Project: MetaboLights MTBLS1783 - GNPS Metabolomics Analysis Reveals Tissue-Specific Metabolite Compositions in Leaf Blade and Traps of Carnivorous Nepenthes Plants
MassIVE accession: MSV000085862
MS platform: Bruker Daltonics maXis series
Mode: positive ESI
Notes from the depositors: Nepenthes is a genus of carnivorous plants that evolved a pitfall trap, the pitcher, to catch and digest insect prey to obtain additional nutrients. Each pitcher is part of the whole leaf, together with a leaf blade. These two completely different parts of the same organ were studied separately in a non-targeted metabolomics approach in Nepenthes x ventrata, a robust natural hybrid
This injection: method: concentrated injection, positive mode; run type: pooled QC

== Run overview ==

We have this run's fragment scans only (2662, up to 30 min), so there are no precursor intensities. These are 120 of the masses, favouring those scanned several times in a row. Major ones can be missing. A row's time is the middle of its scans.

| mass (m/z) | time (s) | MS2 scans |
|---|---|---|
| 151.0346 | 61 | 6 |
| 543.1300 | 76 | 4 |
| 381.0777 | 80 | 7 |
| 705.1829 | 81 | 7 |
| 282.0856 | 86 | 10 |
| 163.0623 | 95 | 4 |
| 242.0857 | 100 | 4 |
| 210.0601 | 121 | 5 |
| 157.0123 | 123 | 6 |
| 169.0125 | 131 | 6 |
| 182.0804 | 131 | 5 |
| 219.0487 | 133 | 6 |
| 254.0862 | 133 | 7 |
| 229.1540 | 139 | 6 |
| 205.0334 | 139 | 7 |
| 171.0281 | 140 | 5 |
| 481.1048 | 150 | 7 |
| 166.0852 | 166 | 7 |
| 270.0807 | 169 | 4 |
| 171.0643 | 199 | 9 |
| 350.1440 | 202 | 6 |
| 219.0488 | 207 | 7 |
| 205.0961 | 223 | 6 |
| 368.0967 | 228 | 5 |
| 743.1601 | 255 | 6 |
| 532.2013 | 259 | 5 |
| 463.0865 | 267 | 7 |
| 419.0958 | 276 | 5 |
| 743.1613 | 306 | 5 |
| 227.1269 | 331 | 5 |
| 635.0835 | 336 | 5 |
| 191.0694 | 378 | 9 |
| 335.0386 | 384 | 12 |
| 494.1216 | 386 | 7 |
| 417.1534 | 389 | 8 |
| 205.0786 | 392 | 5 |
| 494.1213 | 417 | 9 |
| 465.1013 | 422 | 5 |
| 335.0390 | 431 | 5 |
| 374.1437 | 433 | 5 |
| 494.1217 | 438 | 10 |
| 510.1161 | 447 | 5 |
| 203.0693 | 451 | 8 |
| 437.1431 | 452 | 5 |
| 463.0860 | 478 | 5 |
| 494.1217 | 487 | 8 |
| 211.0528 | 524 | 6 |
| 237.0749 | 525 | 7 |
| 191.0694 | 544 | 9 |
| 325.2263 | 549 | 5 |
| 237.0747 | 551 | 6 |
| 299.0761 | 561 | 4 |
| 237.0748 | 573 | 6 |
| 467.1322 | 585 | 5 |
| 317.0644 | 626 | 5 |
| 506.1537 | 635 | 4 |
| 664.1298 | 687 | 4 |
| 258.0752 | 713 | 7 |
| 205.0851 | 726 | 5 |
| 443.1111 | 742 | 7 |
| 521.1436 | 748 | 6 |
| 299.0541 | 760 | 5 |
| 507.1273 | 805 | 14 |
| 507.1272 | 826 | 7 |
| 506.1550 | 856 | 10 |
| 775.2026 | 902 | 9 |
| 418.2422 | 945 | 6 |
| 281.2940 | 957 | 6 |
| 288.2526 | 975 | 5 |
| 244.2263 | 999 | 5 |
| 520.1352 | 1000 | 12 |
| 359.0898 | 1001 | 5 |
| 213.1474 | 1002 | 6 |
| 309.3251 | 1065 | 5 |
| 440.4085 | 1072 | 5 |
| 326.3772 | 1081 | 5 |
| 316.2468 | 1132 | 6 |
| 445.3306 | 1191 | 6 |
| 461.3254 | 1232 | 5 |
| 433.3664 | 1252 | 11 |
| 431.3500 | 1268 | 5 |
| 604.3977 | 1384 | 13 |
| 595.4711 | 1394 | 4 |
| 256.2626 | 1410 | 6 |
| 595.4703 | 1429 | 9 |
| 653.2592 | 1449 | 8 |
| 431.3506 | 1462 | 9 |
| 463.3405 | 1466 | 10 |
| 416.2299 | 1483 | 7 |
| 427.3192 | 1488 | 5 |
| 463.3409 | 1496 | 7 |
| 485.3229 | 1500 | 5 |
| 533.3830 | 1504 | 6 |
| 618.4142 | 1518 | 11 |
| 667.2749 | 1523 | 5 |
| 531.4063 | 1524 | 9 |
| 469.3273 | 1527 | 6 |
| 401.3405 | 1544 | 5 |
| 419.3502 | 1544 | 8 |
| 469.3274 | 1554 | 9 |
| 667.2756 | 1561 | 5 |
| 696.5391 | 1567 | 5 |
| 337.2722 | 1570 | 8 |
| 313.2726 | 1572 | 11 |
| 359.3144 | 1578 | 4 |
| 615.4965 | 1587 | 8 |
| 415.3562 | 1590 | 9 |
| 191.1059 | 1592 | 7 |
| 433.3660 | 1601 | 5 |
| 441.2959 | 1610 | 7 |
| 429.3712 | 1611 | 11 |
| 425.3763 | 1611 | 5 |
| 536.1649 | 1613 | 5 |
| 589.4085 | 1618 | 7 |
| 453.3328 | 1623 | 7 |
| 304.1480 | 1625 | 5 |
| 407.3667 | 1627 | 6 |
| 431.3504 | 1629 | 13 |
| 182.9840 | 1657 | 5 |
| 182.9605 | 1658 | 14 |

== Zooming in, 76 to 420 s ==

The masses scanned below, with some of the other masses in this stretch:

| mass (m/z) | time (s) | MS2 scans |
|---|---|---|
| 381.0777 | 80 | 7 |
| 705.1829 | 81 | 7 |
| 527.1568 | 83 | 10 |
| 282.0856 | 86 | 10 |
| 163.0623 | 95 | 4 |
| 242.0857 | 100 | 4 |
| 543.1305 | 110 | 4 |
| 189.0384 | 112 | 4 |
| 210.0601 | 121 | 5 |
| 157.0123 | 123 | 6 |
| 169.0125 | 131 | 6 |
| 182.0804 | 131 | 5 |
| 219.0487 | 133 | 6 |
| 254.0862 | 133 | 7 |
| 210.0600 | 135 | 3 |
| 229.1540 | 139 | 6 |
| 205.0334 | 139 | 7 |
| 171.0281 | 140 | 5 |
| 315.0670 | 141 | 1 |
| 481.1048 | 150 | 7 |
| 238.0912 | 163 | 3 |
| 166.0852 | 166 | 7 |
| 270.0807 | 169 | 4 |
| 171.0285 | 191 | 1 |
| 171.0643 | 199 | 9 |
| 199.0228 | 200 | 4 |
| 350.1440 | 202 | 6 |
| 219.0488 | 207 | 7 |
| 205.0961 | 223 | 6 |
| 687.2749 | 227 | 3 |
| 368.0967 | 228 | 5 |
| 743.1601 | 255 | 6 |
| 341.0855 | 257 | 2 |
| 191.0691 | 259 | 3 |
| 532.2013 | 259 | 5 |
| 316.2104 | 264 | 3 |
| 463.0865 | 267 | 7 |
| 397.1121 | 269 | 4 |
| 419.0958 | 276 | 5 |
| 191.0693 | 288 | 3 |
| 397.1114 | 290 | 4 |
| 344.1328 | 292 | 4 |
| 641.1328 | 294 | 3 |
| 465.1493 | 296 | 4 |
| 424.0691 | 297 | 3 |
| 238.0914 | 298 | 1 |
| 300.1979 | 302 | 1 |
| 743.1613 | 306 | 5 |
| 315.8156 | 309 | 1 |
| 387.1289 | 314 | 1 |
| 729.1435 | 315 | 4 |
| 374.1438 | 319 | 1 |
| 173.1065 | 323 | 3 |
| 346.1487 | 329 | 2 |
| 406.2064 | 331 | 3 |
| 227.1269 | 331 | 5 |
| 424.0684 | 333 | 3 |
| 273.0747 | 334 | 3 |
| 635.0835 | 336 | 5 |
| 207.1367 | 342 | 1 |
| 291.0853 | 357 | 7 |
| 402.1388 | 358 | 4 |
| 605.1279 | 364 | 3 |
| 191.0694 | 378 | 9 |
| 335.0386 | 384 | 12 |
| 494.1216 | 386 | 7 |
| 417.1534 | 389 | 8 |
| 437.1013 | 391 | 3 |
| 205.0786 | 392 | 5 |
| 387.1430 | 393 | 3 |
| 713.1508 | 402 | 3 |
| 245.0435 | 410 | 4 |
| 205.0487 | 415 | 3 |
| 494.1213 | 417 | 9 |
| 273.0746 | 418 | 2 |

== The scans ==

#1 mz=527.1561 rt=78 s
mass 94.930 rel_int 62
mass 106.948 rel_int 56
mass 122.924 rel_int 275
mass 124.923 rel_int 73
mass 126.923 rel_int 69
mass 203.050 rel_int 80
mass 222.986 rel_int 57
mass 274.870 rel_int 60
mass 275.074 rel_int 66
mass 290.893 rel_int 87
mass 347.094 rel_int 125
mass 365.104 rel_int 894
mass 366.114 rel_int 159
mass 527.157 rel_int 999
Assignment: Composition C18H32NaO16+; not identified further. (p = 1.00).
Assigned peaks:
  m/z 275.074 C9H16NaO8+
  m/z 347.094 C12H20NaO10+
  m/z 365.104 C12H22NaO11+
  m/z 527.157 C18H32NaO16+ (precursor)

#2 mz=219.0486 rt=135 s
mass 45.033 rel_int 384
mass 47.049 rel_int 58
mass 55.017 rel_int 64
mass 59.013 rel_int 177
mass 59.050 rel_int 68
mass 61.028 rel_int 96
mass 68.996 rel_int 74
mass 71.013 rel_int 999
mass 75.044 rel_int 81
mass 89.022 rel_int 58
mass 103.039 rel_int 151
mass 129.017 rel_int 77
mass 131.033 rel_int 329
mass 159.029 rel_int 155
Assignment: Likely formula C8H10O7 ([M+H]+, ion C8H11O7+). (p = 0.97).
Assigned peaks:
  m/z 45.033 C2H5O+
  m/z 47.049 C2H7O+
  m/z 55.017 C3H3O+
  m/z 59.013 C2H3O2+
  m/z 59.050 C3H7O+
  m/z 61.028 C2H5O2+
  m/z 68.996 C3HO2+
  m/z 71.013 C3H3O2+
  m/z 75.044 C3H7O2+
  m/z 103.039 C4H7O3+
  m/z 129.017 C5H5O4+
  m/z 131.033 C5H7O4+
  m/z 159.029 C6H7O5+
Chance of each structure for C8H10O7 [M+H]+:
  dimethyl (2S,3S)-3-hydroxy-5-oxooxolane-2,3-dicarboxylate, COC(=O)C1OC(=O)CC1(O)C(=O)OC (in silico) 7%
  COC(=O)C(O)C1OC(=O)C(OC)=C1O (in silico) 3%
  other 90%

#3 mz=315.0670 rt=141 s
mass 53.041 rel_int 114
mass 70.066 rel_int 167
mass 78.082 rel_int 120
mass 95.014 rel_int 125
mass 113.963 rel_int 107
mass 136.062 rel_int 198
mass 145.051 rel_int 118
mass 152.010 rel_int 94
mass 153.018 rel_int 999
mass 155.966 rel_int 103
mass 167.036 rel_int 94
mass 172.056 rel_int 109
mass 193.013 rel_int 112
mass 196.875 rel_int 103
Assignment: Low-mass fragments fit 145.051 C7H5N4+, 136.062 C5H6N5+. Commonly read as 136.062 (protonated adenine), though other structures fit.

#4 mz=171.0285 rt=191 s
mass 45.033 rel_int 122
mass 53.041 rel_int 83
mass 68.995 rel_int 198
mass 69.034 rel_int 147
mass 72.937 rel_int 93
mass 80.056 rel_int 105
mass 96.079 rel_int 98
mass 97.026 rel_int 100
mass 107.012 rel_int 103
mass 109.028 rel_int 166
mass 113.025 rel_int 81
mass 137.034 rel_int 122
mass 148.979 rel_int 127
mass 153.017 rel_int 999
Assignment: Likely formula C7H6O5 ([M+H]+, ion C7H7O5+). (p = 0.91).
Assigned peaks:
  m/z 69.034 C4H5O+
  m/z 109.028 C6H5O2+
  m/z 153.017 C7H5O4+
Chance of each structure for C7H6O5 [M+H]+:
  Phloroglucinol carboxylic acid, O=C(O)c1c(O)cc(O)cc1O 22%
  5-hydroxy-2-methyl-4-oxopyran-3-carboxylic acid, Cc1occ(O)c(=O)c1C(=O)O 7%
  Gallic acid, O=C(O)c1cc(O)c(O)c(O)c1 4%
  other 67%

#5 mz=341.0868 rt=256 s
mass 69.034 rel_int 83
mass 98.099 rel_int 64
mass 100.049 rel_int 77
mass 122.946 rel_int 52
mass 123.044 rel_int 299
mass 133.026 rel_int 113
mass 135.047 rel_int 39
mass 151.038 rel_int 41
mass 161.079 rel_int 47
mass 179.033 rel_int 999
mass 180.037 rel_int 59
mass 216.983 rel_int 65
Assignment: [M+H]+ of Esculin (C15H16O9); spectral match. O=c1ccc2cc(OC3OC(CO)C(O)C(O)C3O)c(O)cc2o1 The isomer Cichoriin (O=c1ccc2cc(O)c(OC3OC(CO)C(O)C(O)C3O)cc2o1) fits about as well.
Assigned peaks:
  m/z 69.034 C4H5O+
  m/z 123.044 C7H7O2+
  m/z 151.038 C8H7O3+
  m/z 179.033 C9H7O4+

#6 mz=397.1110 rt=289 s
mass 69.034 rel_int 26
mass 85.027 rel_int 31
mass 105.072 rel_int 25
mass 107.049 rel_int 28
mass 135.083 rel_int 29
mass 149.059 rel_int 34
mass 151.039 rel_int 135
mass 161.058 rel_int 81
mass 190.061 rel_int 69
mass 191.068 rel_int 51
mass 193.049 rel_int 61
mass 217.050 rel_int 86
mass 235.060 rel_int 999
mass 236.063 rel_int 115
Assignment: Likely formula C18H20O10 ([M+H]+, ion C18H21O10+). (p = 0.96).
Assigned peaks:
  m/z 151.039 C8H7O3+
  m/z 193.049 C10H9O4+
  m/z 217.050 C12H9O4+
  m/z 235.060 C12H11O5+
Chance of each structure for C18H20O10 [M+H]+:
  Cc1cc(OC2OC(CO)C(O)C(O)C2O)cc2oc(CC(=O)O)cc(=O)c12 (in silico) 9%
  Cc1cc(O)cc2oc(CC(=O)OC3OC(CO)C(O)C(O)C3O)cc(=O)c12 (in silico) 3%
  other 88%

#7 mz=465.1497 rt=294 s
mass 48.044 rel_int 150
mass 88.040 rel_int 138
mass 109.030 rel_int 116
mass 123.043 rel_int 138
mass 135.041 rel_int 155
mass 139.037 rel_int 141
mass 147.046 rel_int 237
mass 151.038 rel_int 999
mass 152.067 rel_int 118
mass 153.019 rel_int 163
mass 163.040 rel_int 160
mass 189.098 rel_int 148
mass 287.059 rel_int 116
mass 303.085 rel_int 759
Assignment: Ion formula probably C24H26NaO8+. (p = 0.59).
Assigned peaks:
  m/z 123.043 C7H7O2+
  m/z 135.041 C6H8NaO2+
  m/z 139.037 C5H8NaO3+
  m/z 151.038 C8H7O3+
  m/z 153.019 C7H5O4+

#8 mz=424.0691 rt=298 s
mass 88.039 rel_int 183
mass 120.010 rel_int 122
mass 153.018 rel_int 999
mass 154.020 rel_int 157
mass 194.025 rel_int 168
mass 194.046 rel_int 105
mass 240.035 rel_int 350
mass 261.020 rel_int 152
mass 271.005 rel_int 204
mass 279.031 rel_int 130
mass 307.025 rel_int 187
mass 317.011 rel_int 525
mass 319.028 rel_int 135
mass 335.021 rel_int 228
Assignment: Likely formula C18H17NO9S ([M+H]+, ion C18H18NO9S+). (p = 0.93).
Assigned peaks:
  m/z 88.039 C3H6NO2+
  m/z 153.018 C7H5O4+
  m/z 240.035 C6H10NO9+
  m/z 279.031 C13H11O5S+
  m/z 307.025 C14H11O6S+
  m/z 317.011 C15H9O6S+
  m/z 335.021 C15H11O7S+
Chance of each structure for C18H17NO9S [M+H]+:
  NC(CSc1c(C2Oc3cc(O)cc(O)c3C(=O)C2O)ccc(O)c1O)C(=O)O (in silico) 11%
  NC(CSc1cc(C2Oc3cc(O)cc(O)c3C(=O)C2O)cc(O)c1O)C(=O)O (in silico) 3%
  other 86%

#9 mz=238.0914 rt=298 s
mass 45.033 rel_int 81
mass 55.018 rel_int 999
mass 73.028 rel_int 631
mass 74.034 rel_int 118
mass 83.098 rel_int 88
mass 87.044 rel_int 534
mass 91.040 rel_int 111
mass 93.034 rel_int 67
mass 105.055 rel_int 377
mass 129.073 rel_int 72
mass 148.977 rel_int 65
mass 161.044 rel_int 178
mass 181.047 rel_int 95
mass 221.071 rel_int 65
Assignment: Likely formula C8H12O7 ([M+NH4]+, ion C8H16NO7+). (p = 0.94).
Assigned peaks:
  m/z 45.033 C2H5O+
  m/z 55.018 C3H3O+
  m/z 73.028 C3H5O2+
  m/z 87.044 C4H7O2+
  m/z 91.040 C3H7O3+
  m/z 93.034 C6H5O+
  m/z 105.055 C4H9O3+
  m/z 161.044 C6H9O5+

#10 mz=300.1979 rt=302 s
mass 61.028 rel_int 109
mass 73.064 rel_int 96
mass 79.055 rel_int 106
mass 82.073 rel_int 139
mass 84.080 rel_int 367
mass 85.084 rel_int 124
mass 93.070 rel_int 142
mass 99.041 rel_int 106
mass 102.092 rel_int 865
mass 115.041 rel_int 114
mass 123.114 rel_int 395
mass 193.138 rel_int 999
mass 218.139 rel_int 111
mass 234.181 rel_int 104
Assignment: Low-mass fragments fit 102.092 C5H12NO+, 93.070 C7H9+, 84.080 C5H10N+, 79.055 C6H7+, 61.028 C2H5O2+. Commonly read as 84.080 (lysine or pipecolate immonium), though other structures fit.

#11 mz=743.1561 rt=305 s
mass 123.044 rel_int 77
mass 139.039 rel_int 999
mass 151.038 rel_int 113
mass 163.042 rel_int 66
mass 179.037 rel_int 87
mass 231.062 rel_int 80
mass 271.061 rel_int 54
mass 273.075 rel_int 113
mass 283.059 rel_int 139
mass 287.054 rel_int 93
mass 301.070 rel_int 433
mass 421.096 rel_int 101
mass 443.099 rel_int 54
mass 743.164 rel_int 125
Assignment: Ion formula probably C36H32NaO16+. This scan alone may not settle the call. (p = 0.77).
Assigned peaks:
  m/z 123.044 C7H7O2+
  m/z 139.039 C7H7O3+
  m/z 231.062 C11H12NaO4+
  m/z 271.061 C15H11O5+
  m/z 273.075 C15H13O5+
  m/z 283.059 C16H11O5+
  m/z 287.054 C15H11O6+
  m/z 301.070 C16H13O6+
  m/z 743.164 C36H32NaO16+ (precursor)

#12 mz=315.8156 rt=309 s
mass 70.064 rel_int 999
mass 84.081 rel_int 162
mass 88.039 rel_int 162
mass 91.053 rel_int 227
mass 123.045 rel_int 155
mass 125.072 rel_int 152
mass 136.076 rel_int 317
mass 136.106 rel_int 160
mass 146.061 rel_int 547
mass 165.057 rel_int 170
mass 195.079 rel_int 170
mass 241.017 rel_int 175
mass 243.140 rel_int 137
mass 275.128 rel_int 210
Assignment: Low-mass fragments fit 91.053 C7H7+, 88.039 C3H6NO2+, 84.081 C5H10N+, 70.064 C4H8N+. Commonly read as 91.053 (benzyl or tropylium), 84.081 (lysine or pipecolate immonium), 70.064 (proline immonium), though other structures fit.

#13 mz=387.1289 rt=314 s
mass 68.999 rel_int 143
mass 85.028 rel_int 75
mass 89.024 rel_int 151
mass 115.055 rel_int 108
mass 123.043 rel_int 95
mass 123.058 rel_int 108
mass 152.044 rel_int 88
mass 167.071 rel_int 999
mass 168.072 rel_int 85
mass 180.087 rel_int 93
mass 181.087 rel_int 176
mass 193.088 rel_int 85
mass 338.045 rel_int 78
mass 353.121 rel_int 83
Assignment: Ion formula probably C17H23O10+. This scan alone may not settle the call.

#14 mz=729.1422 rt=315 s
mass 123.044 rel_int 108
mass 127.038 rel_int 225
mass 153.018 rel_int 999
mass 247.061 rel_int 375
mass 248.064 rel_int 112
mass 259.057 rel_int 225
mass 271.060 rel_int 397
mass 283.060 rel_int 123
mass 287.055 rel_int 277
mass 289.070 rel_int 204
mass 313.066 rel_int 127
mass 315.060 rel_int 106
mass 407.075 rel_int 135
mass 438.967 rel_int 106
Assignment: Likely formula C37H28O16 ([M+H]+, ion C37H29O16+). (p = 0.77).
Assigned peaks:
  m/z 123.044 C7H7O2+
  m/z 153.018 C7H5O4+
  m/z 271.060 C15H11O5+
  m/z 283.060 C16H11O5+
  m/z 287.055 C15H11O6+
  m/z 289.070 C15H13O6+
  m/z 407.075 C22H15O8+

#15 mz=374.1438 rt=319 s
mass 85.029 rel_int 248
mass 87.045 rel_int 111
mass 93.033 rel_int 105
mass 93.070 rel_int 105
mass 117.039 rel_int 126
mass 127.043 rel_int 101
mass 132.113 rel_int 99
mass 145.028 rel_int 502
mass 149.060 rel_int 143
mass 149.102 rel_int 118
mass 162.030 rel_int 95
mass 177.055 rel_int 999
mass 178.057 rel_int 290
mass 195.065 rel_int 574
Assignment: [M+NH4]+ of C16H20O9; a weak lead is COc1cc(C=CC(=O)O)ccc1OC1OC(CO)C(O)C(O)C1O or something close to it. (p = 0.52).
Assigned peaks:
  m/z 85.029 C4H5O2+
  m/z 87.045 C4H7O2+
  m/z 93.033 C6H5O+
  m/z 93.070 C7H9+
  m/z 145.028 C9H5O2+
  m/z 149.060 C9H9O2+
  m/z 177.055 C10H9O3+
  m/z 195.065 C10H11O4+
Chance of each structure for C16H20O9 [M+NH4]+:
  COc1cc(C=CC(=O)O)ccc1OC1OC(CO)C(O)C(O)C1O 39%
  Feruloyl Hexoside, COc1cc(C=CC(=O)OC2OC(CO)C(O)C(O)C2O)ccc1O 12%
  other 49%

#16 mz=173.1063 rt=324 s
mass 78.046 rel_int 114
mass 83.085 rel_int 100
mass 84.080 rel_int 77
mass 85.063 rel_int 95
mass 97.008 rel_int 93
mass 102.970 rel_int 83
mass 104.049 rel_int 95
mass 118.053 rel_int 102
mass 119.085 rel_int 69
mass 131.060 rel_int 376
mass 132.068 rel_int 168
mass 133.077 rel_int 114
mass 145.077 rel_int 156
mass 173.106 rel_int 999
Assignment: Composition C11H13N2+; not identified further. (p = 0.91).
Assigned peaks:
  m/z 78.046 C6H6+•
  m/z 84.080 C5H10N+
  m/z 104.049 C7H6N+
  m/z 118.053 C7H6N2+•
  m/z 119.085 C9H11+
  m/z 131.060 C8H7N2+
  m/z 132.068 C8H8N2+•
  m/z 133.077 C8H9N2+
  m/z 173.106 C11H13N2+ (precursor)

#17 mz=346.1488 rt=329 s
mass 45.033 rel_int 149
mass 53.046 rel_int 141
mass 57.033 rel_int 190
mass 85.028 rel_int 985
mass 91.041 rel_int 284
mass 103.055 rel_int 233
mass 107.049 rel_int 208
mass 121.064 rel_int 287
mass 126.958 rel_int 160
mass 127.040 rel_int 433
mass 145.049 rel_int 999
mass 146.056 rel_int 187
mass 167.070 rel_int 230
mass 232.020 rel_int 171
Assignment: Composition C15H24NO8+; not identified further. (p = 1.00).
Assigned peaks:
  m/z 45.033 C2H5O+
  m/z 57.033 C3H5O+
  m/z 85.028 C4H5O2+
  m/z 103.055 C8H7+
  m/z 107.049 C7H7O+
  m/z 121.064 C8H9O+
  m/z 145.049 C6H9O4+
  m/z 167.070 C9H11O3+

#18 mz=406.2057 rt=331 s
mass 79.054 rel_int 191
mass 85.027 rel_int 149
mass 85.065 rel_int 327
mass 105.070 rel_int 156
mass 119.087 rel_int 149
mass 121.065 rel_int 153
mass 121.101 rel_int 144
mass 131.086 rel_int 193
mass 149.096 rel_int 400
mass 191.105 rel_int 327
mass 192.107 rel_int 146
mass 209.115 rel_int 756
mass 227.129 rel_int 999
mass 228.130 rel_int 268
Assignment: Composition C18H32NO9+; not identified further. This scan alone may not settle the call.

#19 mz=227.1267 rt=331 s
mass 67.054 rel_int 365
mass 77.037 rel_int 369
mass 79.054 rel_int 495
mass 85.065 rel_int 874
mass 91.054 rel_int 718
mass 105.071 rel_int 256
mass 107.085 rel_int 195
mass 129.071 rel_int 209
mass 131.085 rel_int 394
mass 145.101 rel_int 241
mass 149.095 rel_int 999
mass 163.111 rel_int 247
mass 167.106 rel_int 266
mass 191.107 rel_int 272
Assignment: Composition C12H19O4+; not identified further. (p = 1.00).
Assigned peaks:
  m/z 67.054 C5H7+
  m/z 77.037 C6H5+
  m/z 79.054 C6H7+
  m/z 85.065 C5H9O+
  m/z 91.054 C7H7+
  m/z 105.071 C8H9+
  m/z 107.085 C8H11+
  m/z 129.071 C10H9+
  m/z 131.085 C10H11+
  m/z 145.101 C11H13+
  m/z 149.095 C10H13O+
  m/z 163.111 C11H15O+
  m/z 167.106 C10H15O2+
  m/z 191.107 C12H15O2+

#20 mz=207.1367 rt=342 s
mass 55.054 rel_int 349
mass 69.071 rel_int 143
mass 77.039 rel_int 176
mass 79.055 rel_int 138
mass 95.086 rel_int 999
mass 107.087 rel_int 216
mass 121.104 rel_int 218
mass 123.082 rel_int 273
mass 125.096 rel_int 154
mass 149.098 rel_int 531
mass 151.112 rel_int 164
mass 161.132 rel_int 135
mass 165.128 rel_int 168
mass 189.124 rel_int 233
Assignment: Composition C13H19O2+; not identified further. (p = 0.96).
Assigned peaks:
  m/z 55.054 C4H7+
  m/z 77.039 C6H5+
  m/z 79.055 C6H7+
  m/z 95.086 C7H11+
  m/z 125.096 C8H13O+
  m/z 151.112 C10H15O+
  m/z 161.132 C12H17+
  m/z 165.128 C11H17O+
Chance of each structure for C13H18O2 [M+H]+:
  CC1=CCC2(O1)C(C)=CC(=O)CC2(C)C 25%
  4-Oxo-b-ionone, CC(=O)C=CC1=C(C)C(=O)CCC1(C)C 10%
  other 65%

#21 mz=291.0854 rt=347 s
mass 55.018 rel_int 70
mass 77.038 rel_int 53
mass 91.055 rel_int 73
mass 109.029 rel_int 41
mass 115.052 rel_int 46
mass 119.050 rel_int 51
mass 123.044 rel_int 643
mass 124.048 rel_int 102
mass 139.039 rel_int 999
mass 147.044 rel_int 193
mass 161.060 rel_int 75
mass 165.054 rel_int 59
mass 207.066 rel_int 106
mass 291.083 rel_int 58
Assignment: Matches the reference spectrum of epicatechin. Formula C15H14O6, ion [M+H]+, structure Oc1cc(O)c2c(c1)OC(c1ccc(O)c(O)c1)C(O)C2. The isomer 3`,4,4`,5,7-Pentahydroxyflavan (Oc1cc(O)c2c(c1)OC(c1ccc(O)c(O)c1)CC2O) fits about as well.
Assigned peaks:
  m/z 55.018 C3H3O+
  m/z 119.050 C8H7O+
  m/z 123.044 C7H7O2+
  m/z 139.039 C7H7O3+
  m/z 147.044 C9H7O2+
  m/z 161.060 C10H9O2+
  m/z 165.054 C9H9O3+
  m/z 207.066 C11H11O4+
  m/z 291.083 C15H15O6+ (precursor)

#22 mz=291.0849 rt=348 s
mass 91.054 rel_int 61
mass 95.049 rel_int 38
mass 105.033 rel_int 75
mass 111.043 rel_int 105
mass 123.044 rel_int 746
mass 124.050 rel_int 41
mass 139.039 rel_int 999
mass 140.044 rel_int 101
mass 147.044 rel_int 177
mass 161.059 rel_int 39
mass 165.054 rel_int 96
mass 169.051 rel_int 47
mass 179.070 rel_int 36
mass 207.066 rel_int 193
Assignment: Level 2: epicatechin | C15H14O6 | [M+H]+ | Oc1cc(O)c2c(c1)OC(c1ccc(O)c(O)c1)C(O)C2 Could also be 3`,4,4`,5,7-Pentahydroxyflavan (Oc1cc(O)c2c(c1)OC(c1ccc(O)c(O)c1)CC2O).
Assigned peaks:
  m/z 91.054 C7H7+
  m/z 95.049 C6H7O+
  m/z 105.033 C7H5O+
  m/z 111.043 C6H7O2+
  m/z 123.044 C7H7O2+
  m/z 139.039 C7H7O3+
  m/z 147.044 C9H7O2+
  m/z 161.059 C10H9O2+
  m/z 165.054 C9H9O3+
  m/z 179.070 C10H11O3+
  m/z 207.066 C11H11O4+

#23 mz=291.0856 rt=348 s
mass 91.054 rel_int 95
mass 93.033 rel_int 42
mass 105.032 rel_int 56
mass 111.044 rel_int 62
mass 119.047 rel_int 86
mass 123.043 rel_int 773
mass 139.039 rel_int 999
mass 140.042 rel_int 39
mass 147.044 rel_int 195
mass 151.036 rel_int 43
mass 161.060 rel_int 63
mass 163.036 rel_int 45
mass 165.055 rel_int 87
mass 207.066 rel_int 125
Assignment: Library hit: epicatechin; C15H14O6; [M+H]+; Oc1cc(O)c2c(c1)OC(c1ccc(O)c(O)c1)C(O)C2. Ambiguous: 3`,4,4`,5,7-Pentahydroxyflavan (Oc1cc(O)c2c(c1)OC(c1ccc(O)c(O)c1)CC2O) fits too.
Assigned peaks:
  m/z 111.044 C6H7O2+
  m/z 123.043 C7H7O2+
  m/z 139.039 C7H7O3+
  m/z 147.044 C9H7O2+
  m/z 161.060 C10H9O2+
  m/z 165.055 C9H9O3+

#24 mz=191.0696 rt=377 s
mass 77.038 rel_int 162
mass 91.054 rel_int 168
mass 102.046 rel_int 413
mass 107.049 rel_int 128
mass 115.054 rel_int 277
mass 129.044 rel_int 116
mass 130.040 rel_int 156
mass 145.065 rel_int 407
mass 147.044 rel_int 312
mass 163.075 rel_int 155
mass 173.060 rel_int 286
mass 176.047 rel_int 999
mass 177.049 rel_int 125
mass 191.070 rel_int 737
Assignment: Likely formula C11H10O3 ([M+H]+, ion C11H11O3+). (p = 0.96).
Assigned peaks:
  m/z 77.038 C6H5+
  m/z 91.054 C7H7+
  m/z 102.046 C8H6+•
  m/z 107.049 C7H7O+
  m/z 115.054 C9H7+
  m/z 130.040 C9H6O+•
  m/z 145.065 C10H9O+
  m/z 147.044 C9H7O2+
  m/z 163.075 C10H11O2+
  m/z 173.060 C11H9O2+
  m/z 176.047 C10H8O3+•
  m/z 191.070 C11H11O3+ (precursor)

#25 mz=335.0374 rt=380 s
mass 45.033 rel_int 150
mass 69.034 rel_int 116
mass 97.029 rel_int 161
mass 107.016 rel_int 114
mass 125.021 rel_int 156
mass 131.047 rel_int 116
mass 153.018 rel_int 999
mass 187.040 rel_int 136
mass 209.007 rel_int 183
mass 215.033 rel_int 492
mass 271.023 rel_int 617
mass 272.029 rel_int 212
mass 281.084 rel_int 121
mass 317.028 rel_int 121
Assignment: Likely formula C15H10O9 ([M+H]+, ion C15H11O9+). This scan alone may not settle the call. (p = 0.72).
Assigned peaks:
  m/z 69.034 C4H5O+
  m/z 97.029 C5H5O2+
  m/z 153.018 C7H5O4+
  m/z 187.040 C11H7O3+
  m/z 209.007 C9H5O6+
  m/z 215.033 C12H7O4+
  m/z 317.028 C15H9O8+

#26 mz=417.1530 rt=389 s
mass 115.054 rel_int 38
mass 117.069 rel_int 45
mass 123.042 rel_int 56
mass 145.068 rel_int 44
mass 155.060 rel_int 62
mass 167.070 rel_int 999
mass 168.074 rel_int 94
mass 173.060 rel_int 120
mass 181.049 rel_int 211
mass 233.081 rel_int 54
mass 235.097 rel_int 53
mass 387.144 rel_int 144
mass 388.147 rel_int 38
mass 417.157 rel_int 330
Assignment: Composition C22H25O8+; not identified further. (p = 0.99).
Assigned peaks:
  m/z 117.069 C9H9+
  m/z 167.070 C9H11O3+
  m/z 173.060 C11H9O2+
  m/z 181.049 C9H9O4+
  m/z 233.081 C13H13O4+
  m/z 235.097 C13H15O4+
  m/z 387.144 C21H23O7+
  m/z 417.157 C22H25O8+ (precursor)
Chance of each structure for C22H26O9 [M+H-H2O]+:
  Ciwujiatone, COc1cc(C(=O)C2COC(c3cc(OC)c(O)c(OC)c3)C2CO)cc(OC)c1O 34%
  other 66%

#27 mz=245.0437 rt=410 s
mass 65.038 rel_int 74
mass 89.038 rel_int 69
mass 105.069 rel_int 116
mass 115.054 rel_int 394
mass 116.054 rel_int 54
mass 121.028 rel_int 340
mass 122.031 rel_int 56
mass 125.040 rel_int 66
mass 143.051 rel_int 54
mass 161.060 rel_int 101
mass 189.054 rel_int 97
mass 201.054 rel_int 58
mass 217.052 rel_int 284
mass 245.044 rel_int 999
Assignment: Composition C13H9O5+; not identified further. May be an in-source fragment. (p = 1.00).
Assigned peaks:
  m/z 65.038 C5H5+
  m/z 89.038 C7H5+
  m/z 115.054 C9H7+
  m/z 121.028 C7H5O2+
  m/z 161.060 C10H9O2+
  m/z 189.054 C11H9O3+
  m/z 201.054 C12H9O3+
  m/z 245.044 C13H9O5+ (precursor)

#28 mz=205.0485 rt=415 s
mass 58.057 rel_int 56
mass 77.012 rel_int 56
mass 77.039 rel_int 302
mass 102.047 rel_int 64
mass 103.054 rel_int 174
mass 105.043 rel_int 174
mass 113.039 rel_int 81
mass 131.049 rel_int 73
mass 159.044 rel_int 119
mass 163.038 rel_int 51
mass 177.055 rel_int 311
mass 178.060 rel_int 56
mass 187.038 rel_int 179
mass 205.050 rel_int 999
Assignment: Composition C11H9O4+; not identified further. (p = 0.99).
Assigned peaks:
  m/z 77.039 C6H5+
  m/z 102.047 C8H6+•
  m/z 103.054 C8H7+
  m/z 113.039 C9H5+
  m/z 131.049 C9H7O+
  m/z 159.044 C10H7O2+
  m/z 163.038 C9H7O3+
  m/z 177.055 C10H9O3+
  m/z 187.038 C11H7O3+
  m/z 205.050 C11H9O4+ (precursor)

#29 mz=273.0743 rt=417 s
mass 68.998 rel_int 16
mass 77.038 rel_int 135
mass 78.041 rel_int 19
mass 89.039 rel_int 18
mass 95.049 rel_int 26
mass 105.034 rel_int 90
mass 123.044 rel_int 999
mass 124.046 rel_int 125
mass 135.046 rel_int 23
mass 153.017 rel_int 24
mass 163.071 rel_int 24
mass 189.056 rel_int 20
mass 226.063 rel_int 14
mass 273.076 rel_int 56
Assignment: Likely formula C15H12O5 ([M+H]+, ion C15H13O5+). (p = 0.79).
Assigned peaks:
  m/z 77.038 C6H5+
  m/z 105.034 C7H5O+
  m/z 123.044 C7H7O2+
  m/z 273.076 C15H13O5+ (precursor)

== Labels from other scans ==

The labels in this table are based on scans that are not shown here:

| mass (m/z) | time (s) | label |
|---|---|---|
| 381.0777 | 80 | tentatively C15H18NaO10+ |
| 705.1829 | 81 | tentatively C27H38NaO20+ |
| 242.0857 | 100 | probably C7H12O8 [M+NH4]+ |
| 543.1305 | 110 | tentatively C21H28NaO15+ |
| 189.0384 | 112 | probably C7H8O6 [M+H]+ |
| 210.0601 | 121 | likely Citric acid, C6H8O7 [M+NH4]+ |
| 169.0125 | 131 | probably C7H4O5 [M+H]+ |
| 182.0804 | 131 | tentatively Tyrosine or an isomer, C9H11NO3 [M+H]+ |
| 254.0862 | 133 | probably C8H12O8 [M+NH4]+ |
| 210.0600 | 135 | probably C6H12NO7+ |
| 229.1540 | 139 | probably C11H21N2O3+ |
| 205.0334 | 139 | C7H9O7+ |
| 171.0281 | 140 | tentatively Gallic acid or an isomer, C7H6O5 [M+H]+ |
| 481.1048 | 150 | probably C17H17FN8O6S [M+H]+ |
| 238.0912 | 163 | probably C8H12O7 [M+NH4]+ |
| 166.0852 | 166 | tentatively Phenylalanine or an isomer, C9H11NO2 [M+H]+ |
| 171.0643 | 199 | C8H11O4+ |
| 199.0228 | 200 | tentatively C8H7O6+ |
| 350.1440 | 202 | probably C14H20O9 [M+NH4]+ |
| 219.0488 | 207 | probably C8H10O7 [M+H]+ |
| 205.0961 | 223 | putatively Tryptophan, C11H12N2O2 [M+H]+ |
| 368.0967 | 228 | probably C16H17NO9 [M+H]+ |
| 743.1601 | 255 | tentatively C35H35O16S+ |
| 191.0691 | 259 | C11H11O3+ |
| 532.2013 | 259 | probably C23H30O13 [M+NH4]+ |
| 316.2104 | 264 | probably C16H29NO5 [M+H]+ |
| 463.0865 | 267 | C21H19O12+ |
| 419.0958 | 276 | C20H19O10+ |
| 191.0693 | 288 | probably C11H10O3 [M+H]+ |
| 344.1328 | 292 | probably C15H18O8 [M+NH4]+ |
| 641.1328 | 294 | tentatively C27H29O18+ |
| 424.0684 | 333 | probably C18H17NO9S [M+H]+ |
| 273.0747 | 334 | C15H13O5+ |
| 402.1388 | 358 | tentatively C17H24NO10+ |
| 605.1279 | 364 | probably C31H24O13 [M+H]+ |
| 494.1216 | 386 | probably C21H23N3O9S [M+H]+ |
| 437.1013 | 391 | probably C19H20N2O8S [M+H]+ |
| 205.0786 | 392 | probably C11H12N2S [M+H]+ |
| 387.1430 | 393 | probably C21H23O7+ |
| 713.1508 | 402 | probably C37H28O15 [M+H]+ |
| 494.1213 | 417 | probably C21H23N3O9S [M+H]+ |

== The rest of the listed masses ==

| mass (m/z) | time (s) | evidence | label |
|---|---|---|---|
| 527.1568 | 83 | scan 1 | C18H32NaO16+ |
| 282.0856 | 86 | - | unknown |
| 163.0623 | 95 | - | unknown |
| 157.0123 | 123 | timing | probably [M+H-2H2O]+ of the molecule that gives 210.0601 (likely Citric acid) |
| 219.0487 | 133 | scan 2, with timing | probably [M+H-H2O]+ of the molecule that gives 254.0862 (C8H12O8) |
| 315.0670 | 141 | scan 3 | unknown |
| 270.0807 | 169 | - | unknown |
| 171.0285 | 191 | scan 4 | probably C7H6O5 [M+H]+ |
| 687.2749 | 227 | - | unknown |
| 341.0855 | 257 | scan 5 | putatively Esculin or an isomer, C15H16O9 [M+H]+ |
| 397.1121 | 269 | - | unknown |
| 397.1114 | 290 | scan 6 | probably C18H20O10 [M+H]+ |
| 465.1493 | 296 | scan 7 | tentatively C24H26NaO8+ |
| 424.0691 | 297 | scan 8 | probably C18H17NO9S [M+H]+ |
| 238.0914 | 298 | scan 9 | probably C8H12O7 [M+NH4]+ |
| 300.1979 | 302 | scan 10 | unknown |
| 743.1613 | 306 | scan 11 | tentatively C36H32NaO16+ |
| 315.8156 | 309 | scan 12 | unknown |
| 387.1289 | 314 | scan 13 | tentatively C17H23O10+ |
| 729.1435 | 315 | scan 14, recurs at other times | probably C37H28O16 [M+H]+ (perhaps background, or a peak's tail) |
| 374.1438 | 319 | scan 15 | tentatively COc1cc(C=CC(=O)O)ccc1OC1OC(CO)C(O)C(O)C1O or an isomer, C16H20O9 [M+NH4]+ |
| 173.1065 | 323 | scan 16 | C11H13N2+ |
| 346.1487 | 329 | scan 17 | C15H24NO8+ |
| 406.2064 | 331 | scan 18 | probably C18H32NO9+ |
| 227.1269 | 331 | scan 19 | C12H19O4+ |
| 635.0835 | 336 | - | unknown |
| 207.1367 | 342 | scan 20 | C13H19O2+ |
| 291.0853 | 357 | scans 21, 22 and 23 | putatively epicatechin or an isomer, C15H14O6 [M+H]+ |
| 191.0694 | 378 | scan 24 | probably C11H10O3 [M+H]+ |
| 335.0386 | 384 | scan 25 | probably C15H10O9 [M+H]+ |
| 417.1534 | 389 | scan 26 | C22H25O8+ |
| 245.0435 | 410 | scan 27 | C13H9O5+ |
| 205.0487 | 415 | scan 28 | C11H9O4+ |
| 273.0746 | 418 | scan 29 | probably C15H12O5 [M+H]+ |

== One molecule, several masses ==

- At 121 s, 2 masses probably come from one molecule, likely Citric acid (C6H8O7): 210.0601 [M+NH4]+ and 157.0123 [M+H-2H2O]+.
- At 133 s, 2 masses probably come from one molecule, C8H12O8: 254.0862 [M+NH4]+ and 219.0487 [M+H-H2O]+.